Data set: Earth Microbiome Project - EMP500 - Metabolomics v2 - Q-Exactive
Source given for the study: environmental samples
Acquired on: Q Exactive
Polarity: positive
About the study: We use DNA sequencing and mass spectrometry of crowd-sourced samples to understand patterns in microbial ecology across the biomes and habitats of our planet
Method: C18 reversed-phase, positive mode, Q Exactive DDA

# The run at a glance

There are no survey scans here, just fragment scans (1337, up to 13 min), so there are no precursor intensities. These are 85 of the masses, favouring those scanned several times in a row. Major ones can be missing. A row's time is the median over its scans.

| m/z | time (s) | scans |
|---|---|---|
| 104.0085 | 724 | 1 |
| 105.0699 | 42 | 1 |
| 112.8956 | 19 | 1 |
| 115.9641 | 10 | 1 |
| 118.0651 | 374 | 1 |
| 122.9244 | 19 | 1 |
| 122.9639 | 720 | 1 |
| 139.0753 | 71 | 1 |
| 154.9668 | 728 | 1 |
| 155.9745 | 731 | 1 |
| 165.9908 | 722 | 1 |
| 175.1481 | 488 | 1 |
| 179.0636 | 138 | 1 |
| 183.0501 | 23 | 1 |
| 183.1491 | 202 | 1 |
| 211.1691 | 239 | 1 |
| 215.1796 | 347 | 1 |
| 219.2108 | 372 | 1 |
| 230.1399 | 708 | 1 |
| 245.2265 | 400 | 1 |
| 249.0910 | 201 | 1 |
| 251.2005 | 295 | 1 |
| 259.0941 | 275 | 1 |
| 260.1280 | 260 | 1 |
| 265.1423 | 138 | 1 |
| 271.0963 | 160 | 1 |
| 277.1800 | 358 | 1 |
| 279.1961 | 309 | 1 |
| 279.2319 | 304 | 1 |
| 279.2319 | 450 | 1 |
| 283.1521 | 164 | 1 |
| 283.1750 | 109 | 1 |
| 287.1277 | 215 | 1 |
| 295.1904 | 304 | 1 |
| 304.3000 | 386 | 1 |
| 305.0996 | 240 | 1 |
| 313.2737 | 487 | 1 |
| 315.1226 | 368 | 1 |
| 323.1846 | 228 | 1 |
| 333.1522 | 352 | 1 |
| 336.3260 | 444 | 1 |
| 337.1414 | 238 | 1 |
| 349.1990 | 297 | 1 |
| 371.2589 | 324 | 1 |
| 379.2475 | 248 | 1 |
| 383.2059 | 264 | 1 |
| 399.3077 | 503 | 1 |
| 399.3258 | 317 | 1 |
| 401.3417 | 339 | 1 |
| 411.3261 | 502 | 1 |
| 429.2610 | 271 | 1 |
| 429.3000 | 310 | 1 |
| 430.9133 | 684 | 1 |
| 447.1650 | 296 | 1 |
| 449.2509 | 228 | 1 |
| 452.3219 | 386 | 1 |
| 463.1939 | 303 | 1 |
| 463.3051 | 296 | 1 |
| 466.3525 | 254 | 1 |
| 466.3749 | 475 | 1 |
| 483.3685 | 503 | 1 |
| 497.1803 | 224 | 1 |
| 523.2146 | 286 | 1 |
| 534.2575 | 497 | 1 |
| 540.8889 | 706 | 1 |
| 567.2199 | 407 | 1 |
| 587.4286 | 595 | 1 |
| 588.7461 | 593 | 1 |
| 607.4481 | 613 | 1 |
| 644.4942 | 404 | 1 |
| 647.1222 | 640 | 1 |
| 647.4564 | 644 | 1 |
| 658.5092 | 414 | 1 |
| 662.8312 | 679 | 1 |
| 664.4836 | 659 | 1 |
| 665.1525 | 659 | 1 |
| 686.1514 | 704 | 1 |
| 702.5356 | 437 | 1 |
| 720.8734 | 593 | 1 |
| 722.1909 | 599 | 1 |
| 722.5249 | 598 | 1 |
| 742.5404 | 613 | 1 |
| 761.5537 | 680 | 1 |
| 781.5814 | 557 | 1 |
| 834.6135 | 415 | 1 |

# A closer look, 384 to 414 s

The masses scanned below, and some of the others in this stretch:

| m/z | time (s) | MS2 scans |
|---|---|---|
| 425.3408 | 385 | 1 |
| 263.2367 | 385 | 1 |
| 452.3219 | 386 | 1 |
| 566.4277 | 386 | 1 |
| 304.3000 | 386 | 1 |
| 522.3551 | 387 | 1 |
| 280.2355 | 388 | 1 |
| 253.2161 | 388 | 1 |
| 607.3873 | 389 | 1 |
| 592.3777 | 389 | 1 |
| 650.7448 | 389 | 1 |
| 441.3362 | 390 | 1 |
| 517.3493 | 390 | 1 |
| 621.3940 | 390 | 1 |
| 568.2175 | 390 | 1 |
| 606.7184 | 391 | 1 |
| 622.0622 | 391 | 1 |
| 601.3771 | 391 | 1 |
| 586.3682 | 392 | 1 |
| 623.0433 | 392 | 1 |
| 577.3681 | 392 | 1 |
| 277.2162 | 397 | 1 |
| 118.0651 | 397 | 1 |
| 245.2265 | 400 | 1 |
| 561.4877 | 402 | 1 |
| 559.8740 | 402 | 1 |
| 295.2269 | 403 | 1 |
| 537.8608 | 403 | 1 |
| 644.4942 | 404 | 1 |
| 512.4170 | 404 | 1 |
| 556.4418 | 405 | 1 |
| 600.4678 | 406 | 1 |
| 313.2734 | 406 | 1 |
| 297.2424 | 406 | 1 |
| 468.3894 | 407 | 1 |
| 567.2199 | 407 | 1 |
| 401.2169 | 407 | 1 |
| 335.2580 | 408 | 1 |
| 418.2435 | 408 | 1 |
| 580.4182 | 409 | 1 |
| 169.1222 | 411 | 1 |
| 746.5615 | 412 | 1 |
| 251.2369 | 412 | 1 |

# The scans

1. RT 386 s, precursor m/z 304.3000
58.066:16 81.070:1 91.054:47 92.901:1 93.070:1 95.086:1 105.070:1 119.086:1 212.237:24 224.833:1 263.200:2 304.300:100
Ion formula C21H38N+; adduct and structure open. Likely class: Benzene and substituted derivatives.
Peak formulas, by exact mass: 58.066: C3H8N+; 91.054: C7H7+; 212.237: C14H30N+ loss of C7H8; 304.300: C21H38N+ (precursor)

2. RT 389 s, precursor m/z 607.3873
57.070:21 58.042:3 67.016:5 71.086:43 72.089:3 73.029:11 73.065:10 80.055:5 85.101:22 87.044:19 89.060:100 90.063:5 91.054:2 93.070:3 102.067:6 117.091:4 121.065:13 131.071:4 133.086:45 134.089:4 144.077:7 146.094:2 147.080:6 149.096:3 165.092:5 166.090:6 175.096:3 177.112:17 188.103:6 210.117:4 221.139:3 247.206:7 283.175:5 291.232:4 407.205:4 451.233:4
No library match. No formula scored well. Fragments with one fitting formula: 144.077 C5H10N3O2+, 133.086 C6H13O3+, 121.065 C8H9O+, 89.060 C4H9O2+, 87.044 C4H7O2+, 85.101 C6H13+, 73.065 C4H9O+, 73.029 C3H5O2+, 71.086 C5H11+, 57.070 C4H9+.

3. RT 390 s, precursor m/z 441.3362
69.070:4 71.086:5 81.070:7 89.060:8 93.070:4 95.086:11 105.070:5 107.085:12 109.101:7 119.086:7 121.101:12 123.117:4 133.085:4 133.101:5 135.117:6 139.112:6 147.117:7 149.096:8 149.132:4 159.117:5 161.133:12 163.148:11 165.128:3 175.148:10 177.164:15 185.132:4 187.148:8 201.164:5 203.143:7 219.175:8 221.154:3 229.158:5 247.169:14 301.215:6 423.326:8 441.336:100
C29H45O3+; most likely C29H44O3 as [M+H]+. No structure assigned.
Peak formulas, by exact mass: 69.070: C5H9+; 71.086: C5H11+; 81.070: C6H9+; 93.070: C7H9+; 95.086: C7H11+; 105.070: C8H9+; 107.085: C8H11+; 109.101: C8H13+; 119.086: C9H11+; 121.101: C9H13+; 123.117: C9H15+; 133.101: C10H13+; 135.117: C10H15+; 139.112: C9H15O+; 147.117: C11H15+; 149.096: C10H13O+; 149.132: C11H17+; 159.117: C12H15+; 161.133: C12H17+; 163.148: C12H19+; 165.128: C11H17O+; 175.148: C13H19+; 177.164: C13H21+; 185.132: C14H17+; 187.148: C14H19+; 201.164: C15H21+; 203.143: C14H19O+; 219.175: C15H23O+; 221.154: C14H21O2+; 229.158: C16H21O+; 247.169: C16H23O2+; 301.215: C20H29O2+; 423.326: C29H43O2+ loss of H2O; 441.336: C29H45O3+ (precursor)

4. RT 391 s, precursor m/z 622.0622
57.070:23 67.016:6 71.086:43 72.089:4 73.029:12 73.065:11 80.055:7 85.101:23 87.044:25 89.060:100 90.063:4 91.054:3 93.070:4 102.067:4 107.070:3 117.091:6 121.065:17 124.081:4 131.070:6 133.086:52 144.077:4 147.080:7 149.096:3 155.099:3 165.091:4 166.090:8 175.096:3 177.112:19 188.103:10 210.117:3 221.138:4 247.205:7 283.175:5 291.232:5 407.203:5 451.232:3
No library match. No formula scored well. Fragments with one fitting formula: 133.086 C6H13O3+, 131.070 C6H11O3+, 121.065 C8H9O+, 117.091 C6H13O2+, 89.060 C4H9O2+, 87.044 C4H7O2+, 85.101 C6H13+, 73.065 C4H9O+, 73.029 C3H5O2+, 71.086 C5H11+, 57.070 C4H9+.

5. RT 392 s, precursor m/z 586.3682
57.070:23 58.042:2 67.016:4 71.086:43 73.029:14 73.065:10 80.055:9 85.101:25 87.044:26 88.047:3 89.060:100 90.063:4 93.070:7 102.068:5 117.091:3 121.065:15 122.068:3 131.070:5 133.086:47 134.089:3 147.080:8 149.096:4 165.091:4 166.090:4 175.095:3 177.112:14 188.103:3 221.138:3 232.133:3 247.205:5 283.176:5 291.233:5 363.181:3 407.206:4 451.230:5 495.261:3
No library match. No formula scored well. Fragments with one fitting formula: 133.086 C6H13O3+, 121.065 C8H9O+, 93.070 C7H9+, 89.060 C4H9O2+, 87.044 C4H7O2+, 85.101 C6H13+, 73.065 C4H9O+, 73.029 C3H5O2+, 71.086 C5H11+.

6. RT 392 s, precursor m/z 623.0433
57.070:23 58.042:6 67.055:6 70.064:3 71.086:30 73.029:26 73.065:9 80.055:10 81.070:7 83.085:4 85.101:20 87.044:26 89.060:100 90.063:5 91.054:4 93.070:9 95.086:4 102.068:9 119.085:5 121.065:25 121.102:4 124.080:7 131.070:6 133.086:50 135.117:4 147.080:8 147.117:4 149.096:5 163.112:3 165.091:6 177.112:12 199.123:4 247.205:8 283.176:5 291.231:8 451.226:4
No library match. Candidate ion formulas, none certain: C25H20O17P+ 0.34. Fragments with one fitting formula: 133.086 C6H13O3+, 131.070 C6H11O3+, 121.065 C8H9O+, 119.085 C9H11+, 93.070 C7H9+, 89.060 C4H9O2+, 87.044 C4H7O2+, 85.101 C6H13+, 81.070 C6H9+, 73.065 C4H9O+, 73.029 C3H5O2+, 71.086 C5H11+, 67.055 C5H7+.

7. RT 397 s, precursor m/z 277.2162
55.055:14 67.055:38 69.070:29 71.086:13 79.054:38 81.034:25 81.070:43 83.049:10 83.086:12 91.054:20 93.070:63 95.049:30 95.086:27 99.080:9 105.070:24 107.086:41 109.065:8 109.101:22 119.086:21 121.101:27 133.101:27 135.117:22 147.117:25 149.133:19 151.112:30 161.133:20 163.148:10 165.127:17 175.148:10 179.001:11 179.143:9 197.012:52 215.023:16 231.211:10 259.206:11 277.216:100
Ion formula C18H29O2+; adduct and structure open.
Peak formulas, by exact mass: 55.055: C4H7+; 67.055: C5H7+; 69.070: C5H9+; 71.086: C5H11+; 79.054: C6H7+; 81.034: C5H5O+; 81.070: C6H9+; 83.049: C5H7O+; 83.086: C6H11+; 91.054: C7H7+; 93.070: C7H9+; 95.049: C6H7O+; 95.086: C7H11+; 99.080: C6H11O+; 105.070: C8H9+; 107.086: C8H11+; 109.065: C7H9O+; 109.101: C8H13+; 119.086: C9H11+; 121.101: C9H13+; 133.101: C10H13+; 135.117: C10H15+; 147.117: C11H15+; 149.133: C11H17+; 151.112: C10H15O+; 161.133: C12H17+; 163.148: C12H19+; 165.127: C11H17O+; 175.148: C13H19+; 179.143: C12H19O+ loss of C6H10O; 231.211: C17H27+ loss of CH2O2; 259.206: C18H27O+ loss of H2O; 277.216: C18H29O2+ (precursor)

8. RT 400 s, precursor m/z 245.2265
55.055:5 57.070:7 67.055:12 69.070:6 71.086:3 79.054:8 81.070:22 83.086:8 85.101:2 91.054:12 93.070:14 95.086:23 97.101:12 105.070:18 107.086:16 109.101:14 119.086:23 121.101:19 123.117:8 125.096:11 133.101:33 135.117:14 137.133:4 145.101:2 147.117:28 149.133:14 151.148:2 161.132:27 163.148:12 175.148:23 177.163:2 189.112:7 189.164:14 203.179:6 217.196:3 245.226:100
Ion formula C18H29+; adduct and structure open.
Peak formulas, by exact mass: 55.055: C4H7+; 57.070: C4H9+; 67.055: C5H7+; 69.070: C5H9+; 71.086: C5H11+; 79.054: C6H7+; 81.070: C6H9+; 83.086: C6H11+; 85.101: C6H13+; 91.054: C7H7+; 93.070: C7H9+; 95.086: C7H11+; 97.101: C7H13+; 105.070: C8H9+; 107.086: C8H11+; 109.101: C8H13+; 119.086: C9H11+; 121.101: C9H13+; 123.117: C9H15+; 133.101: C10H13+; 135.117: C10H15+; 137.133: C10H17+; 145.101: C11H13+; 147.117: C11H15+ loss of C7H14; 149.133: C11H17+ loss of C7H12; 151.148: C11H19+ loss of C7H10; 161.132: C12H17+ loss of C6H12; 163.148: C12H19+ loss of C6H10; 175.148: C13H19+ loss of C5H10; 177.163: C13H21+ loss of C5H8; 189.164: C14H21+ loss of C4H8; 203.179: C15H23+ loss of C3H6; 217.196: C16H25+ loss of C2H4; 245.226: C18H29+ (precursor)

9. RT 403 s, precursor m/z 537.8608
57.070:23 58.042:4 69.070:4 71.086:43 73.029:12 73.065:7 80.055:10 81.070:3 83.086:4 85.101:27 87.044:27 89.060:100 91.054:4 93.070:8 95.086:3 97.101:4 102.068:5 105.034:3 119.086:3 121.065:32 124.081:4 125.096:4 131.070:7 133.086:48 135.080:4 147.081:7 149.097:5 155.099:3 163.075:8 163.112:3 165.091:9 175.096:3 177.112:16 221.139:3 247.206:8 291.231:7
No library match. No formula scored well. Fragments with one fitting formula: 165.091 C10H13O2+, 133.086 C6H13O3+, 131.070 C6H11O3+, 121.065 C8H9O+, 93.070 C7H9+, 89.060 C4H9O2+, 87.044 C4H7O2+, 85.101 C6H13+, 73.065 C4H9O+, 73.029 C3H5O2+, 71.086 C5H11+, 57.070 C4H9+.

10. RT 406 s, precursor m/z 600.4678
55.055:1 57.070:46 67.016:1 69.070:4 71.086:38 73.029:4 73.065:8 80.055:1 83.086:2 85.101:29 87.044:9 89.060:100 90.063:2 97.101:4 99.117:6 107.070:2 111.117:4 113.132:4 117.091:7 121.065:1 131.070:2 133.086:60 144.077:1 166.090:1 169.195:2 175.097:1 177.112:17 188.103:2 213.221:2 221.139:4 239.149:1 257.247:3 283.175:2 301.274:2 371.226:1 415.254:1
Polidocanol, C30H62O10, [M+NH4]+, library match (level 2). SMILES O(CCOCCO)CCOCCOCCOCCOCCOCCOCCOCCCCCCCCCCCC Branching and double-bond position are not determined by this spectrum. Class: Organic oxygen compounds / Organooxygen compounds.
Peak formulas, by exact mass: 55.055: C4H7+; 57.070: C4H9+; 69.070: C5H9+; 71.086: C5H11+; 73.065: C4H9O+; 83.086: C6H11+; 85.101: C6H13+; 87.044: C4H7O2+; 89.060: C4H9O2+; 97.101: C7H13+; 99.117: C7H15+; 107.070: C4H11O3+; 111.117: C8H15+; 113.132: C8H17+; 117.091: C6H13O2+; 131.070: C6H11O3+; 133.086: C6H13O3+; 169.195: C12H25+; 175.097: C8H15O4+; 177.112: C8H17O4+; 213.221: C14H29O+; 239.149: C10H23O6+; 257.247: C16H33O2+; 283.175: C12H27O7+; 301.274: C18H37O3+; 415.254: C18H39O10+

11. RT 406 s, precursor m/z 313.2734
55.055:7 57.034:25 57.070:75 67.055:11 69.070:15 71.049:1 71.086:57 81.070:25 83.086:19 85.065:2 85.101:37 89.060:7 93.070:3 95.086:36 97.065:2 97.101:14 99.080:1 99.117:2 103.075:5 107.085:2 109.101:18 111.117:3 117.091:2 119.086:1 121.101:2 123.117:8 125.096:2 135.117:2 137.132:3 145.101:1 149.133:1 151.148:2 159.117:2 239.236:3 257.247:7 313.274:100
Ion formula C19H37O3+; adduct and structure open. Likely class: Glycerolipids.
Peak formulas, by exact mass: 55.055: C4H7+; 57.034: C3H5O+; 57.070: C4H9+; 67.055: C5H7+; 69.070: C5H9+; 71.086: C5H11+; 81.070: C6H9+; 83.086: C6H11+; 85.101: C6H13+; 95.086: C7H11+; 97.101: C7H13+; 103.075: C5H11O2+; 109.101: C8H13+; 111.117: C8H15+; 123.117: C9H15+; 257.247: C16H33O2+ loss of C3H4O; 313.274: C19H37O3+ (precursor)

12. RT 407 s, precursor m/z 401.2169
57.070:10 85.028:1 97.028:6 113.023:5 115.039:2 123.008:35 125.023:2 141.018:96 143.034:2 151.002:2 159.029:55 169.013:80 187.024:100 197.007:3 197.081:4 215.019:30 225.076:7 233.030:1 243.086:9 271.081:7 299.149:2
C20H33O8+; most likely C20H32O8 as [M+H]+. No structure assigned. Likely class: Carboxylic acids and derivatives.
Peak formulas, by exact mass: 57.070: C4H9+; 97.028: C5H5O2+; 113.023: C5H5O3+; 141.018: C6H5O4+; 159.029: C6H7O5+; 169.013: C7H5O5+; 187.024: C7H7O6+; 215.019: C8H7O7+; 225.076: C11H13O5+; 243.086: C11H15O6+; 271.081: C12H15O7+

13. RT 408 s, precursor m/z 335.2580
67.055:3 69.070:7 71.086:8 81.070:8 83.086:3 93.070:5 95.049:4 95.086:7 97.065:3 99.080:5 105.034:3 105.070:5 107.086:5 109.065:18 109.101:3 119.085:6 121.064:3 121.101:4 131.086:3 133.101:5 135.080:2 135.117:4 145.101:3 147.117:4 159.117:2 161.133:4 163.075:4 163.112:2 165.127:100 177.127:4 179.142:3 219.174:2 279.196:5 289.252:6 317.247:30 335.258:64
C21H35O3+; most likely C21H34O3 as [M+H]+. No structure assigned.
Peak formulas, by exact mass: 69.070: C5H9+; 71.086: C5H11+; 81.070: C6H9+; 93.070: C7H9+; 95.049: C6H7O+; 95.086: C7H11+; 99.080: C6H11O+; 105.070: C8H9+; 107.086: C8H11+; 109.065: C7H9O+; 119.085: C9H11+; 133.101: C10H13+; 135.117: C10H15+; 165.127: C11H17O+; 279.196: C17H27O3+ loss of C4H8; 289.252: C20H33O+ loss of CH2O2; 317.247: C21H33O2+ loss of H2O; 335.258: C21H35O3+ (precursor)

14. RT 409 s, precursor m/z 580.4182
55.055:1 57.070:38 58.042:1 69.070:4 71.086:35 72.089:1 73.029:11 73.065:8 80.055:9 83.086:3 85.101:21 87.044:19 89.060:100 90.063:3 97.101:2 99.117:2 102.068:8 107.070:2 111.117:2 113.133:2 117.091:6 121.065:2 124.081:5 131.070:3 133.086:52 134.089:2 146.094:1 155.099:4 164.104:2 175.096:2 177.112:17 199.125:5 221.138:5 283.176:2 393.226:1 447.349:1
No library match. Candidate ion formulas, none certain: C31H59NNaO7+ 0.15. Fragments with one fitting formula: 133.086 C6H13O3+, 117.091 C6H13O2+, 89.060 C4H9O2+, 87.044 C4H7O2+, 85.101 C6H13+, 73.065 C4H9O+, 73.029 C3H5O2+, 71.086 C5H11+, 57.070 C4H9+.

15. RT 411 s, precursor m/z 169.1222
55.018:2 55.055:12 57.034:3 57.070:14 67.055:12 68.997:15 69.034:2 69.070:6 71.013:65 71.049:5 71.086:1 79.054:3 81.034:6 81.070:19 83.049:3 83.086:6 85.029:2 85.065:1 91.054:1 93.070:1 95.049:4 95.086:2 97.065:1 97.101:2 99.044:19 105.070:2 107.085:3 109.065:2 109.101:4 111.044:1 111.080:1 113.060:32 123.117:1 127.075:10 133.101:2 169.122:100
Ion formula C10H17O2+; adduct and structure open.
Peak formulas, by exact mass: 55.055: C4H7+; 57.034: C3H5O+; 57.070: C4H9+; 67.055: C5H7+; 68.997: C3HO2+; 69.070: C5H9+; 71.013: C3H3O2+ loss of C7H14; 71.049: C4H7O+ loss of C6H10O; 79.054: C6H7+ loss of C4H10O2; 81.034: C5H5O+ loss of C5H12O; 81.070: C6H9+ loss of C4H8O2; 83.049: C5H7O+ loss of C5H10O; 83.086: C6H11+ loss of C4H6O2; 95.049: C6H7O+ loss of C4H10O; 99.044: C5H7O2+ loss of C5H10; 109.101: C8H13+ loss of C2H4O2; 113.060: C6H9O2+ loss of C4H8; 127.075: C7H11O2+ loss of C3H6; 169.122: C10H17O2+ (precursor)

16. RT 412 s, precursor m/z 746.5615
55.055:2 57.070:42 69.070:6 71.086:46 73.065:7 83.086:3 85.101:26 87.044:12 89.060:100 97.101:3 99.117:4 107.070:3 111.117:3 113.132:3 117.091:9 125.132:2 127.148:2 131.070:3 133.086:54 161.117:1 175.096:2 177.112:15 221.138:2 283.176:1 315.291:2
C37H80NO13+; most likely C37H76O13 as [M+NH4]+. No structure assigned. Likely class: Organooxygen compounds.
Peak formulas, by exact mass: 57.070: C4H9+; 69.070: C5H9+; 71.086: C5H11+; 73.065: C4H9O+; 85.101: C6H13+; 87.044: C4H7O2+; 89.060: C4H9O2+; 117.091: C6H13O2+; 133.086: C6H13O3+; 177.112: C8H17O4+

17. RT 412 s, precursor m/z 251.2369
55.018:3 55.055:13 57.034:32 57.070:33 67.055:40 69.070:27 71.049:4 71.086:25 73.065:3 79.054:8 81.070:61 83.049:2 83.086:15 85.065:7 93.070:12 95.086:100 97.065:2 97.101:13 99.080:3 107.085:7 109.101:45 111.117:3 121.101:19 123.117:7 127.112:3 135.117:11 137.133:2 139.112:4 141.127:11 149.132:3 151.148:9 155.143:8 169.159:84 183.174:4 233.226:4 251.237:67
Ion formula C17H31O+; adduct and structure open. Likely class: Organooxygen compounds.
Peak formulas, by exact mass: 55.055: C4H7+; 57.034: C3H5O+; 57.070: C4H9+; 67.055: C5H7+; 69.070: C5H9+; 71.086: C5H11+; 79.054: C6H7+; 81.070: C6H9+; 83.086: C6H11+; 85.065: C5H9O+; 93.070: C7H9+; 95.086: C7H11+; 97.101: C7H13+; 107.085: C8H11+; 109.101: C8H13+; 121.101: C9H13+; 123.117: C9H15+; 135.117: C10H15+; 141.127: C9H17O+; 151.148: C11H19+; 155.143: C10H19O+ loss of C7H12; 169.159: C11H21O+ loss of C6H10; 233.226: C17H29+ loss of H2O; 251.237: C17H31O+ (precursor)

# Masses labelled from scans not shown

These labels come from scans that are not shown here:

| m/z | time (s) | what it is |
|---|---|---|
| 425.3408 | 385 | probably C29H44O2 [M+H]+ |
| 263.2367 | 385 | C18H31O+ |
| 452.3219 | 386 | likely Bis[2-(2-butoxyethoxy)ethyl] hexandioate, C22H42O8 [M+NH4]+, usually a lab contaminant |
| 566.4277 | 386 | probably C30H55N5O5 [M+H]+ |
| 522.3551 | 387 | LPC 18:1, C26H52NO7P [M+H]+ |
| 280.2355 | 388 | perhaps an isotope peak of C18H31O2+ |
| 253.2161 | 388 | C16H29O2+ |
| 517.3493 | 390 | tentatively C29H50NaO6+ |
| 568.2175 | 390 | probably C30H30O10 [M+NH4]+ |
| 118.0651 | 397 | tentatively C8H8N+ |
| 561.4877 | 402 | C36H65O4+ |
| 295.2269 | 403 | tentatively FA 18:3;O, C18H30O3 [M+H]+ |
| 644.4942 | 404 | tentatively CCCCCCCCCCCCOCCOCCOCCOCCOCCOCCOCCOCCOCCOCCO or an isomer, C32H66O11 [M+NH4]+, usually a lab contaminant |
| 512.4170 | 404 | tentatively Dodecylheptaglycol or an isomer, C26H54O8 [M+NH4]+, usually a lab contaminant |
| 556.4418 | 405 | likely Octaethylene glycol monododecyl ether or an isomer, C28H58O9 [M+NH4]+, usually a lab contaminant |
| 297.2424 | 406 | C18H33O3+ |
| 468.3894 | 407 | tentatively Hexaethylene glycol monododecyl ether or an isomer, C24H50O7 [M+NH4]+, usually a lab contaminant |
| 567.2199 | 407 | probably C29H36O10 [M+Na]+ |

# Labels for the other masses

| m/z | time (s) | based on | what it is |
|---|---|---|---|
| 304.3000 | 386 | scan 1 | C21H38N+ |
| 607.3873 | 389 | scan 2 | unknown |
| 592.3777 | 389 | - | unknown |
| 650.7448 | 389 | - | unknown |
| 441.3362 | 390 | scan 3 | probably C29H44O3 [M+H]+ |
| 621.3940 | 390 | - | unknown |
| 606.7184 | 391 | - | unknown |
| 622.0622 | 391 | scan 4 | unknown |
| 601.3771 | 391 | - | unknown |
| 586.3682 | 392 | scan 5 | unknown |
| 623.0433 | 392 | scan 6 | unknown |
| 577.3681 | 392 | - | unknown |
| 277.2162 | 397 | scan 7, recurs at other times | C18H29O2+ (perhaps background, or a peak's tail) |
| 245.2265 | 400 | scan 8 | C18H29+ |
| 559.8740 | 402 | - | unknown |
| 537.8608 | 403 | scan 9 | unknown |
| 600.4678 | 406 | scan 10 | putatively Polidocanol or an isomer, C30H62O10 [M+NH4]+, usually a lab contaminant |
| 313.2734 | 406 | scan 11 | C19H37O3+ |
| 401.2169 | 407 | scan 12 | probably C20H32O8 [M+H]+ |
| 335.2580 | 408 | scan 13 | probably C21H34O3 [M+H]+ |
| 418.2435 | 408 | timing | probably [M+NH4]+ of the molecule that gives 401.2169 (C20H32O8) |
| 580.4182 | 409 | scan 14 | unknown |
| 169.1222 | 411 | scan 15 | C10H17O2+ |
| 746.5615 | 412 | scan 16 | probably C37H76O13 [M+NH4]+, in a PEG-type series, so probably a contaminant |
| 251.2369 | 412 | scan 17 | C17H31O+ |

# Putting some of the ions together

- At 407 s, 2 masses probably come from one molecule, C20H32O8: 401.2169 [M+H]+ and 418.2435 [M+NH4]+.